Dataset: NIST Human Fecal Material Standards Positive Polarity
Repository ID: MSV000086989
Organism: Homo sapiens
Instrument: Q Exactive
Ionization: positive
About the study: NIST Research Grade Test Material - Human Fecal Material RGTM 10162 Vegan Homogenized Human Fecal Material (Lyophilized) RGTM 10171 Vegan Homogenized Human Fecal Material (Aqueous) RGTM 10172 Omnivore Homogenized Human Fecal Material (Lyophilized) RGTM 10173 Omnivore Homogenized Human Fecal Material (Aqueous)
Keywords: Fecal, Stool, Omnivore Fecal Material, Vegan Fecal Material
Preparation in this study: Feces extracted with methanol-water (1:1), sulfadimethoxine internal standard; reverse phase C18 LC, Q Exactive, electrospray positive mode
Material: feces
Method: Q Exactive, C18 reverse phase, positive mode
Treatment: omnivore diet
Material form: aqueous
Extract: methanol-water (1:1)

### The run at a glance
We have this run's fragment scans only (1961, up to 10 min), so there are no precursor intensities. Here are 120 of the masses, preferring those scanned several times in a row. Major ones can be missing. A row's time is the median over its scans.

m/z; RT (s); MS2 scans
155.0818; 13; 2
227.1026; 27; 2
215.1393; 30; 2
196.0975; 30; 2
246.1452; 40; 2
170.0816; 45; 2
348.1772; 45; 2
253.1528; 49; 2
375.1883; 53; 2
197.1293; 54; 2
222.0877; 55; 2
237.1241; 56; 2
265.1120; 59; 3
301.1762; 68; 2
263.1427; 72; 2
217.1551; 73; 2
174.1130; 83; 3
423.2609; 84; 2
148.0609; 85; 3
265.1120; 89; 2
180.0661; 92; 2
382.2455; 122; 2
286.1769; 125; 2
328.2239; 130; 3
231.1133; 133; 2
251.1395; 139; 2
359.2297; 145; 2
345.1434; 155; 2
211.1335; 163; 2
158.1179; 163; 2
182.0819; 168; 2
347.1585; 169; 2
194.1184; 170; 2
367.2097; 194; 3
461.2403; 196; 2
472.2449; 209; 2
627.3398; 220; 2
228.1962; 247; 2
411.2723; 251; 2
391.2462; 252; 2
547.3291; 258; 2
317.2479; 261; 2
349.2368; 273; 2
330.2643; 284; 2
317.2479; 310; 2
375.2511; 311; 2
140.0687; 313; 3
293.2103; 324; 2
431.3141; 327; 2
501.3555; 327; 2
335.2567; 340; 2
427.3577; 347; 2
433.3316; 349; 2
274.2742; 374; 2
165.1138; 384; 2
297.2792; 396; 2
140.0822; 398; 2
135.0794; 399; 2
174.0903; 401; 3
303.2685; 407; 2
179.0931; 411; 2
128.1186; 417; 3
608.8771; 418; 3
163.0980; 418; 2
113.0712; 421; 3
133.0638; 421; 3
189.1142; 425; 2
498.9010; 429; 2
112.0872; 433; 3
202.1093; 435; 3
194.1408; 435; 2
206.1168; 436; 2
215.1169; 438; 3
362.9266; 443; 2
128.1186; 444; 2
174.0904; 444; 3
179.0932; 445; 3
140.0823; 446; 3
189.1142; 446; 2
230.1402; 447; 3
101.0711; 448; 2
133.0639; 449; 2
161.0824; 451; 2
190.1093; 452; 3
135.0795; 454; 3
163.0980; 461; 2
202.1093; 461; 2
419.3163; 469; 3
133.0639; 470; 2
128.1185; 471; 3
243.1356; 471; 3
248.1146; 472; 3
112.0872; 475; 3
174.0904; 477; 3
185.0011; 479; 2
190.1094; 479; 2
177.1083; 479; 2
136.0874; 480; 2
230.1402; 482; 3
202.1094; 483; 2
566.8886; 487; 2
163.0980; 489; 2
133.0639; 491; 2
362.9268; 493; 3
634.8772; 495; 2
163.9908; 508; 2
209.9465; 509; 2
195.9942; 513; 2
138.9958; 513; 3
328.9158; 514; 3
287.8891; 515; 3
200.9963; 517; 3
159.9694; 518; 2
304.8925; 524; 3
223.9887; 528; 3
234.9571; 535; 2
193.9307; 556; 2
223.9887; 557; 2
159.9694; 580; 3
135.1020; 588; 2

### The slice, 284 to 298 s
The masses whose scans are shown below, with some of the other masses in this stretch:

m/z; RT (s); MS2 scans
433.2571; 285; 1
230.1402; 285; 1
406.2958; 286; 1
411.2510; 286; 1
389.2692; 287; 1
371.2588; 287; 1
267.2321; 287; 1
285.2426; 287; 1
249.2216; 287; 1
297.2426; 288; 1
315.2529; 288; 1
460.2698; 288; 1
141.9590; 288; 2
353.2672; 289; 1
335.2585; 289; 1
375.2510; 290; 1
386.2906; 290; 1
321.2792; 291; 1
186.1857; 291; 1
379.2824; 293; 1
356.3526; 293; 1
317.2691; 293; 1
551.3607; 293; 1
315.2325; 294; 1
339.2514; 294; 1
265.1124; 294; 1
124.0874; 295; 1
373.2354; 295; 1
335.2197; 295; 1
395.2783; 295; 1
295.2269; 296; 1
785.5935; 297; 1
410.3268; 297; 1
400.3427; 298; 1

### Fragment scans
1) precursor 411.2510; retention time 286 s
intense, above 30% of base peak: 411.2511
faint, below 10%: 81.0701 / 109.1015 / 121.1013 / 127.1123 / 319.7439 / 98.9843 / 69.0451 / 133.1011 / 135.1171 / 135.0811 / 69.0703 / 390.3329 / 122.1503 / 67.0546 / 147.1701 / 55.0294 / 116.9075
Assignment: Tentative composition C24H36NaO4+.
Peaks: 67.0546 = C5H7+; 69.0703 = C5H9+; 81.0701 = C6H9+; 109.1015 = C8H13+; 121.1013 = C9H13+; 127.1123 = C8H15O+; 133.1011 = C10H13+; 135.0811 = C9H11O+; 135.1171 = C10H15+; 411.2511 = C24H36NaO4+ (precursor)
Structure candidates for C24H36O4 [M+Na]+, most likely first: CCCCCc1cc(O)c(CC=C(C)CCC=C(C)C)c(O)c1C(=O)OCC, p=0.07; Dehydromerulinic acid A, CCCCCC=CCC=CCCCCCCCc1cc(O)cc(O)c1C(=O)O, p=0.04; none of these, p=0.89

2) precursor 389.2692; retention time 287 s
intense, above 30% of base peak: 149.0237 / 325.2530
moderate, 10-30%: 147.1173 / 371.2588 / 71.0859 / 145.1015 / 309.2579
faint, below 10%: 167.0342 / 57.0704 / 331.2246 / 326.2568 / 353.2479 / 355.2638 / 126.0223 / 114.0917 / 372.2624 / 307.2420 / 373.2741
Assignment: Composition C24H37O4+; not identified further. Class: Steroids and steroid derivatives.
Peaks: 57.0704 = C4H9+; 71.0859 = C5H11+; 145.1015 = C11H13+; 147.1173 = C11H15+; 149.0237 = C8H5O3+; 167.0342 = C8H7O4+; 307.2420 = C23H31+; 309.2579 = C23H33+ (loss of CH4O4); 325.2530 = C23H33O+ (loss of CH2O2 + H2O); 353.2479 = C24H33O2+ (loss of 2 H2O); 371.2588 = C24H35O3+ (loss of H2O)

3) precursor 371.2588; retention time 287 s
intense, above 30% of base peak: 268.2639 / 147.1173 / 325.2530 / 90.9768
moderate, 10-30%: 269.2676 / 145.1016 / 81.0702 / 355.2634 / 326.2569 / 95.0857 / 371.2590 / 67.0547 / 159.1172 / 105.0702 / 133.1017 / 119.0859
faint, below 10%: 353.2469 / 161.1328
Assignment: Composition C24H35O3+; not identified further. Class: Steroids and steroid derivatives.
Peaks: 67.0547 = C5H7+; 81.0702 = C6H9+; 95.0857 = C7H11+; 105.0702 = C8H9+; 119.0859 = C9H11+; 133.1017 = C10H13+; 145.1016 = C11H13+; 147.1173 = C11H15+; 159.1172 = C12H15+; 161.1328 = C12H17+; 325.2530 = C23H33O+ (loss of CH2O2); 371.2590 = C24H35O3+ (precursor)
Structure candidates for C24H36O4 [M+H-H2O]+, most likely first: 3,12-Diketocholanic acid, CC(CCC(=O)O)C1CCC2C3CCC4CC(=O)CCC4(C)C3CC(=O)C12C, p=0.42; none of these, p=0.58

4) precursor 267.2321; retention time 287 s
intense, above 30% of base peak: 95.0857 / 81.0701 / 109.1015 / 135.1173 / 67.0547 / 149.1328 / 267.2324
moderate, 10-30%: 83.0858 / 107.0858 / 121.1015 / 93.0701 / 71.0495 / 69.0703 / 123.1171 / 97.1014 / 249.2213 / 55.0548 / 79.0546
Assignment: Composition C17H31O2+; not identified further.
Peaks: 55.0548 = C4H7+; 67.0547 = C5H7+; 69.0703 = C5H9+; 71.0495 = C4H7O+; 79.0546 = C6H7+; 81.0701 = C6H9+; 83.0858 = C6H11+; 93.0701 = C7H9+; 95.0857 = C7H11+; 97.1014 = C7H13+; 107.0858 = C8H11+; 109.1015 = C8H13+; 121.1015 = C9H13+; 123.1171 = C9H15+; 135.1173 = C10H15+; 149.1328 = C11H17+; 249.2213 = C17H29O+ (loss of H2O); 267.2324 = C17H31O2+ (precursor)

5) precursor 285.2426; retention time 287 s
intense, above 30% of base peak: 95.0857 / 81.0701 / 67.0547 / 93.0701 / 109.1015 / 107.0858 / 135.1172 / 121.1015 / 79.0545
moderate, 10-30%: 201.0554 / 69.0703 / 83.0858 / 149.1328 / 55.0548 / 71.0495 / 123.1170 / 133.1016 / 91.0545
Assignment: Composition C17H33O3+; not identified further.
Peaks: 55.0548 = C4H7+; 67.0547 = C5H7+; 69.0703 = C5H9+; 71.0495 = C4H7O+; 79.0545 = C6H7+; 81.0701 = C6H9+; 83.0858 = C6H11+; 91.0545 = C7H7+; 93.0701 = C7H9+; 95.0857 = C7H11+; 107.0858 = C8H11+; 109.1015 = C8H13+; 121.1015 = C9H13+; 123.1170 = C9H15+; 133.1016 = C10H13+; 135.1172 = C10H15+; 149.1328 = C11H17+

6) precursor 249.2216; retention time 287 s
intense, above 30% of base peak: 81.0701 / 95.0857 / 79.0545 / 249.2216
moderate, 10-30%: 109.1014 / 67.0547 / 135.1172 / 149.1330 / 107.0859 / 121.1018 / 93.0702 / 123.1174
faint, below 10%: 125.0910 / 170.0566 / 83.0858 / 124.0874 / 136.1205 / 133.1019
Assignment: Composition C17H29O+; not identified further.
Peaks: 67.0547 = C5H7+; 79.0545 = C6H7+; 81.0701 = C6H9+; 83.0858 = C6H11+; 93.0702 = C7H9+; 95.0857 = C7H11+; 107.0859 = C8H11+; 109.1014 = C8H13+; 121.1018 = C9H13+; 123.1174 = C9H15+; 133.1019 = C10H13+; 135.1172 = C10H15+; 149.1330 = C11H17+; 249.2216 = C17H29O+ (precursor)

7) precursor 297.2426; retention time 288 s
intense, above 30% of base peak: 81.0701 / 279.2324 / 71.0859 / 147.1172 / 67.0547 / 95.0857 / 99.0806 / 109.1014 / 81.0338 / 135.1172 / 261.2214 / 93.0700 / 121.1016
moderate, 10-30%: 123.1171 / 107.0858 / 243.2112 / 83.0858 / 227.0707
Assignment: Composition C18H33O3+; not identified further.
Peaks: 67.0547 = C5H7+; 71.0859 = C5H11+; 81.0338 = C5H5O+; 81.0701 = C6H9+; 83.0858 = C6H11+; 93.0700 = C7H9+; 95.0857 = C7H11+; 99.0806 = C6H11O+; 107.0858 = C8H11+; 109.1014 = C8H13+; 121.1016 = C9H13+; 123.1171 = C9H15+; 135.1172 = C10H15+; 147.1172 = C11H15+; 243.2112 = C18H27+ (loss of 3 H2O); 261.2214 = C18H29O+ (loss of 2 H2O); 279.2324 = C18H31O2+ (loss of H2O)

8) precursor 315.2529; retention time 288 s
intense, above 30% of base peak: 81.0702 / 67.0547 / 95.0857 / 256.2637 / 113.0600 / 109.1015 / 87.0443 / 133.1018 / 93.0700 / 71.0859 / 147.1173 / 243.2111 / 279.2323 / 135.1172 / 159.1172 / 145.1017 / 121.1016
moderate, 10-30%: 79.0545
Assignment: Ion C18H35O4+, likely [M+H]+ of C18H34O4; structure open.
Peaks: 67.0547 = C5H7+; 71.0859 = C5H11+; 79.0545 = C6H7+; 81.0702 = C6H9+; 87.0443 = C4H7O2+; 93.0700 = C7H9+; 95.0857 = C7H11+; 109.1015 = C8H13+; 113.0600 = C6H9O2+; 121.1016 = C9H13+; 133.1018 = C10H13+; 135.1172 = C10H15+; 145.1017 = C11H13+; 147.1173 = C11H15+; 159.1172 = C12H15+; 243.2111 = C18H27+; 279.2323 = C18H31O2+ (loss of 2 H2O)

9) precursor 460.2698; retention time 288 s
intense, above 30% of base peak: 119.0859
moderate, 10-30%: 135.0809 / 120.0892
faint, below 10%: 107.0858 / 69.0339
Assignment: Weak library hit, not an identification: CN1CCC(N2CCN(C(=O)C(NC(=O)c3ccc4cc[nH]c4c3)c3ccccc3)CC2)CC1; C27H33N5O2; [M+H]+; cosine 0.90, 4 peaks. Small ions: 135.0809 C9H11O+, 119.0859 C9H11+.

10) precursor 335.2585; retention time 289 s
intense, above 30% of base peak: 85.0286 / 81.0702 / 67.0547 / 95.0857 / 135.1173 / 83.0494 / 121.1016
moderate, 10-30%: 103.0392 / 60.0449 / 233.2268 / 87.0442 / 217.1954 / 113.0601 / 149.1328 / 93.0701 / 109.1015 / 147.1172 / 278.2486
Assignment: Composition C21H35O3+; not identified further.
Peaks: 67.0547 = C5H7+; 81.0702 = C6H9+; 83.0494 = C5H7O+; 85.0286 = C4H5O2+; 87.0442 = C4H7O2+; 93.0701 = C7H9+; 95.0857 = C7H11+; 103.0392 = C4H7O3+; 109.1015 = C8H13+; 113.0601 = C6H9O2+; 121.1016 = C9H13+; 135.1173 = C10H15+; 147.1172 = C11H15+; 149.1328 = C11H17+; 217.1954 = C16H25+; 233.2268 = C17H29+

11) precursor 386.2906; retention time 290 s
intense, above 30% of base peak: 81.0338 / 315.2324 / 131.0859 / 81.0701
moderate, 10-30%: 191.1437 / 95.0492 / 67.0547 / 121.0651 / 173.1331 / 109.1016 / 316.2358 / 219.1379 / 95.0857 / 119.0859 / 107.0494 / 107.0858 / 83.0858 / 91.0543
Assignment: Ion C21H40NO5+, likely [M+NH4]+ of C21H36O5; structure open.
Peaks: 67.0547 = C5H7+; 81.0338 = C5H5O+; 81.0701 = C6H9+; 83.0858 = C6H11+; 91.0543 = C7H7+; 95.0492 = C6H7O+; 95.0857 = C7H11+; 107.0494 = C7H7O+; 107.0858 = C8H11+; 109.1016 = C8H13+; 119.0859 = C9H11+; 121.0651 = C8H9O+; 131.0859 = C10H11+; 173.1331 = C13H17+; 191.1437 = C13H19O+; 315.2324 = C21H31O2+

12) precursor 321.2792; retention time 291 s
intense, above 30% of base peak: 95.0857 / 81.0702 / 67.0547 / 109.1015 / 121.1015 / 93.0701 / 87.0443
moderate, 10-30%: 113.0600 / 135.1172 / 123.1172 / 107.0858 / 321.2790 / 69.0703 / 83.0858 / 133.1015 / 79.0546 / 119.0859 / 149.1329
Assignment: Composition C21H37O2+; not identified further.
Peaks: 67.0547 = C5H7+; 69.0703 = C5H9+; 79.0546 = C6H7+; 81.0702 = C6H9+; 83.0858 = C6H11+; 87.0443 = C4H7O2+; 93.0701 = C7H9+; 95.0857 = C7H11+; 107.0858 = C8H11+; 109.1015 = C8H13+; 113.0600 = C6H9O2+; 119.0859 = C9H11+; 121.1015 = C9H13+; 123.1172 = C9H15+; 133.1015 = C10H13+; 135.1172 = C10H15+; 149.1329 = C11H17+; 321.2790 = C21H37O2+ (precursor)

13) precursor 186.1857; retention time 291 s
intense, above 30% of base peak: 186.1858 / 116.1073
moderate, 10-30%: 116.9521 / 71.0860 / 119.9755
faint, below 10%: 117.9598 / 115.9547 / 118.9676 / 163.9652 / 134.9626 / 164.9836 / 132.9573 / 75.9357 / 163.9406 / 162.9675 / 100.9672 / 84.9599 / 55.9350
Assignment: Ion C11H24NO+, likely [M+H]+ of C11H23NO; structure open.
Peaks: 71.0860 = C5H11+; 116.1073 = C6H14NO+ (loss of C5H10); 186.1858 = C11H24NO+ (precursor)
Structure candidates for C11H23NO [M+H]+, most likely first: CCC(C)CNC(=O)C(C)C(C)C (in silico), p=0.08; N-[(2S)-2-methylbutyl]hexanamide, CCCCCC(=O)NCC(C)CC, p=0.07; 3-methyl-N-(2-methylbutyl)pentanamide, CCC(C)CNC(=O)CC(C)CC, p=0.06; N-pentylhexanamide, CCCCCNC(=O)CCCCC, p=0.03; none of these, p=0.76

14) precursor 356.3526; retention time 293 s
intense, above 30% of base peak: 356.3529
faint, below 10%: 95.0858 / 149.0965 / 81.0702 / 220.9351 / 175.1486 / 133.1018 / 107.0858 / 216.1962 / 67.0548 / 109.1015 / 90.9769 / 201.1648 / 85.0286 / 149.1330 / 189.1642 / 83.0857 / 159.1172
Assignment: Tentative composition C22H46NO2+.
Peaks: 67.0548 = C5H7+; 81.0702 = C6H9+; 83.0857 = C6H11+; 85.0286 = C4H5O2+; 95.0858 = C7H11+; 107.0858 = C8H11+; 109.1015 = C8H13+; 133.1018 = C10H13+; 149.1330 = C11H17+; 175.1486 = C13H19+; 189.1642 = C14H21+; 216.1962 = C12H26NO2+; 356.3529 = C22H46NO2+ (precursor)

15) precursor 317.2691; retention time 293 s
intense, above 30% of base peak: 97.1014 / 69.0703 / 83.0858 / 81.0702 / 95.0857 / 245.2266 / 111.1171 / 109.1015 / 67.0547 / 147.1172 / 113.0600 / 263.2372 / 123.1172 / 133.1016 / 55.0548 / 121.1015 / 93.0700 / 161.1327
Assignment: [M+H]+ of C18H36O4; probably 9,10-Dihydroxystearic acid, CCCCCCCCC(O)C(O)CCCCCCCC(=O)O or a near isomer.
Peaks: 55.0548 = C4H7+; 67.0547 = C5H7+; 69.0703 = C5H9+; 81.0702 = C6H9+; 83.0858 = C6H11+; 93.0700 = C7H9+; 95.0857 = C7H11+; 97.1014 = C7H13+; 109.1015 = C8H13+; 111.1171 = C8H15+; 113.0600 = C6H9O2+; 121.1015 = C9H13+; 123.1172 = C9H15+; 133.1016 = C10H13+; 147.1172 = C11H15+; 161.1327 = C12H17+; 245.2266 = C18H29+; 263.2372 = C18H31O+ (loss of 3 H2O)

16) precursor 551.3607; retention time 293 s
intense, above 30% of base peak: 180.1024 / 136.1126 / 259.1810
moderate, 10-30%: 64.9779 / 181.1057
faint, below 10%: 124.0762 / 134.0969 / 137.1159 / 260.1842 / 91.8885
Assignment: Small ions: 136.1126 C9H14N+, 134.0969 C9H12N+, 124.0762 C7H10NO+.

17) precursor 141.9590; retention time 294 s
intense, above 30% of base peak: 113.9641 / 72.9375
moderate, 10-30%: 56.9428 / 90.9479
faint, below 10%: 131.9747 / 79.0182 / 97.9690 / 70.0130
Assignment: Reads as inorganic or metal-containing ion.

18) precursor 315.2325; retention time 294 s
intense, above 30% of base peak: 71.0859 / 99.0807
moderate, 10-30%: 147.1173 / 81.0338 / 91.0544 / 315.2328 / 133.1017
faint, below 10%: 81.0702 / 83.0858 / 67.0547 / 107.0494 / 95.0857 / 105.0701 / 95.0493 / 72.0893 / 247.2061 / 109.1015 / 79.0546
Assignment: Composition C21H31O2+; not identified further.
Peaks: 67.0547 = C5H7+; 71.0859 = C5H11+; 79.0546 = C6H7+; 81.0338 = C5H5O+; 81.0702 = C6H9+; 83.0858 = C6H11+; 91.0544 = C7H7+; 95.0493 = C6H7O+; 95.0857 = C7H11+; 99.0807 = C6H11O+; 105.0701 = C8H9+; 107.0494 = C7H7O+; 109.1015 = C8H13+; 133.1017 = C10H13+; 147.1173 = C11H15+; 247.2061 = C17H27O+ (loss of C4H4O); 315.2328 = C21H31O2+ (precursor)

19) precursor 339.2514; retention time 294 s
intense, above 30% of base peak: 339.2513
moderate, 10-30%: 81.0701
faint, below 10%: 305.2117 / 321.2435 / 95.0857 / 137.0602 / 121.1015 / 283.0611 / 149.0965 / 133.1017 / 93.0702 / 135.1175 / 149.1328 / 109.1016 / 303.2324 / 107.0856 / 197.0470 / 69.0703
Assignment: Appears at about the same time as scan 15, and the two masses fit one molecule, C18H36O4, as [M+H]+ there and [M+Na]+ here. The ion is then C18H36NaO4+.
Peaks: 69.0703 = C5H9+; 81.0701 = C6H9+; 93.0702 = C7H9+; 95.0857 = C7H11+; 107.0856 = C8H11+; 109.1016 = C8H13+; 121.1015 = C9H13+; 133.1017 = C10H13+; 135.1175 = C10H15+; 149.0965 = C10H13O+; 149.1328 = C11H17+; 339.2513 = C18H36NaO4+ (precursor)

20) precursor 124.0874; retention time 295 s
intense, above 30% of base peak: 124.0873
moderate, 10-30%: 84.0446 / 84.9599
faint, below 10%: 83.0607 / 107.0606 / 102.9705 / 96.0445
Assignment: Tentative composition C6H10N3+.

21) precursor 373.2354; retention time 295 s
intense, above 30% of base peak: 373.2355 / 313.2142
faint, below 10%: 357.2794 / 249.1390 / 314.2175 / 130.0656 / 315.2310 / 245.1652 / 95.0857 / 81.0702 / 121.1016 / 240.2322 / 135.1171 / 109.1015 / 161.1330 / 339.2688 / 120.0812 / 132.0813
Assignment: Ion C21H34NaO4+, likely [M+Na]+ of C21H34O4; structure open.
Peaks: 81.0702 = C6H9+; 95.0857 = C7H11+; 109.1015 = C8H13+; 121.1016 = C9H13+; 135.1171 = C10H15+; 161.1330 = C12H17+; 313.2142 = C19H30NaO2+ (loss of C2H4O2); 315.2310 = C19H32NaO2+ (loss of C2H2O2); 373.2355 = C21H34NaO4+ (precursor)

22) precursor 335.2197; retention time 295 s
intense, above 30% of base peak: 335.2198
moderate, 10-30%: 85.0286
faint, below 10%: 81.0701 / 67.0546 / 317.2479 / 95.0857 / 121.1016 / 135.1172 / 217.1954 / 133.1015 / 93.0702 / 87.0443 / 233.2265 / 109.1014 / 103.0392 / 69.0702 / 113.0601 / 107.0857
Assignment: Tentative composition C18H32NaO4+.
Peaks: 67.0546 = C5H7+; 69.0702 = C5H9+; 81.0701 = C6H9+; 85.0286 = C4H5O2+; 87.0443 = C4H7O2+; 93.0702 = C7H9+; 95.0857 = C7H11+; 103.0392 = C4H7O3+; 107.0857 = C8H11+; 109.1014 = C8H13+; 113.0601 = C6H9O2+; 121.1016 = C9H13+; 133.1015 = C10H13+; 135.1172 = C10H15+; 217.1954 = C16H25+; 233.2265 = C17H29+; 335.2198 = C18H32NaO4+ (precursor)

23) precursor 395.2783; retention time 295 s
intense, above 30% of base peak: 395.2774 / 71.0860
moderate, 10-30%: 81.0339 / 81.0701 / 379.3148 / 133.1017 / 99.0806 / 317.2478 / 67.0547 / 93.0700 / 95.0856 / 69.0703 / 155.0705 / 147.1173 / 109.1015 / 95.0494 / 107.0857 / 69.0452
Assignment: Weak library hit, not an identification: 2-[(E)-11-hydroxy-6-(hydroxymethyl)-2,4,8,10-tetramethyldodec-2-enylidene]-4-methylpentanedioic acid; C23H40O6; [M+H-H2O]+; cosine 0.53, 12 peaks. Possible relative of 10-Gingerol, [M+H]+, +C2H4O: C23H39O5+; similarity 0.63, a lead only. Candidate ion formulas, none certain: C23H39O5+ 0.14. Small ions: 155.0705 C8H11O3+, 147.1173 C11H15+, 133.1017 C10H13+, 109.1015 C8H13+, 107.0857 C8H11+, 99.0806 C6H11O+, 95.0856 C7H11+, 95.0494 C6H7O+, 93.0700 C7H9+, 81.0701 C6H9+, 81.0339 C5H5O+, 71.0860 C5H11+, 69.0703 C5H9+, 69.0452 C3H5N2+, 67.0547 C5H7+.

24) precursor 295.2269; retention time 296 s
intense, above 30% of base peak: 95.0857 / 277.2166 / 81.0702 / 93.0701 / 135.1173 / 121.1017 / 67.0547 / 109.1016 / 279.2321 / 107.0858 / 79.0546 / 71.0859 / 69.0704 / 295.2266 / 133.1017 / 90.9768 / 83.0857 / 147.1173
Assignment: Composition C18H31O3+; not identified further.
Peaks: 67.0547 = C5H7+; 69.0704 = C5H9+; 71.0859 = C5H11+; 79.0546 = C6H7+; 81.0702 = C6H9+; 83.0857 = C6H11+; 93.0701 = C7H9+; 95.0857 = C7H11+; 107.0858 = C8H11+; 109.1016 = C8H13+; 121.1017 = C9H13+; 133.1017 = C10H13+; 135.1173 = C10H15+; 147.1173 = C11H15+; 277.2166 = C18H29O2+ (loss of H2O); 295.2266 = C18H31O3+ (precursor)

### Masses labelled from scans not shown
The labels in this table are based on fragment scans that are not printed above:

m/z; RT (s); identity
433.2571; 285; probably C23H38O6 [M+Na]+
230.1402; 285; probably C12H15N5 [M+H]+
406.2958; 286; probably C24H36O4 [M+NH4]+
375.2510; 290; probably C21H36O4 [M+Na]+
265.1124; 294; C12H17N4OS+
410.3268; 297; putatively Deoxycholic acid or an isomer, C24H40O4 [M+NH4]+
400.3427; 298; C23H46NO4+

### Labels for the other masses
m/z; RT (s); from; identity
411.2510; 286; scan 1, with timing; probably [M+Na]+ of the molecule that gives 406.2958 (C24H36O4)
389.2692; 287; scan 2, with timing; probably [M+H]+ of the molecule that gives 406.2958 (C24H36O4)
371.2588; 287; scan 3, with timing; probably [M+H-H2O]+ of the molecule that gives 406.2958 (C24H36O4)
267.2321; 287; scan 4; C17H31O2+
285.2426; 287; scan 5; C17H33O3+
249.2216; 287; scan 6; C17H29O+
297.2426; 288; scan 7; C18H33O3+
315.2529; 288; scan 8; probably C18H34O4 [M+H]+
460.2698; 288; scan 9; unknown
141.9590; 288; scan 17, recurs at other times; probably an inorganic or metal-containing ion (perhaps background, or a peak's tail)
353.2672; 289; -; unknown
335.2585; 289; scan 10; C21H35O3+
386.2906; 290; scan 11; probably C21H36O5 [M+NH4]+
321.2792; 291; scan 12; C21H37O2+
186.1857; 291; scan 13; probably C11H23NO [M+H]+
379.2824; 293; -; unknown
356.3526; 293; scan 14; tentatively C22H46NO2+
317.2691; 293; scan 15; likely 9,10-Dihydroxystearic acid or an isomer, C18H36O4 [M+H]+
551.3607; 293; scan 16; unknown
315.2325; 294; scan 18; C21H31O2+
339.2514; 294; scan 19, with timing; probably [M+Na]+ of the molecule that gives 317.2691 (likely 9,10-Dihydroxystearic acid or an isomer)
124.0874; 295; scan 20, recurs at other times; tentatively C6H10N3+ (perhaps background, or a peak's tail)
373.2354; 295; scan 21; probably C21H34O4 [M+Na]+
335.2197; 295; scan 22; tentatively C18H32NaO4+
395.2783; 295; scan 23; unknown
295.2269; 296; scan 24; C18H31O3+
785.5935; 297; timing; probably [2M+H]+ of the molecule that gives 410.3268 (putatively Deoxycholic acid or an isomer)

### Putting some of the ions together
- At 286 s, 4 masses probably come from one molecule, C24H36O4: 406.2958 [M+NH4]+, 389.2692 [M+H]+, 411.2510 [M+Na]+ and 371.2588 [M+H-H2O]+.
- At 293 s, 2 masses probably come from one molecule, likely 9,10-Dihydroxystearic acid or an isomer (C18H36O4): 317.2691 [M+H]+ and 339.2514 [M+Na]+.
- At 297 s, 2 masses probably come from one molecule, putatively Deoxycholic acid or an isomer (C24H40O4): 410.3268 [M+NH4]+ and 785.5935 [2M+H]+.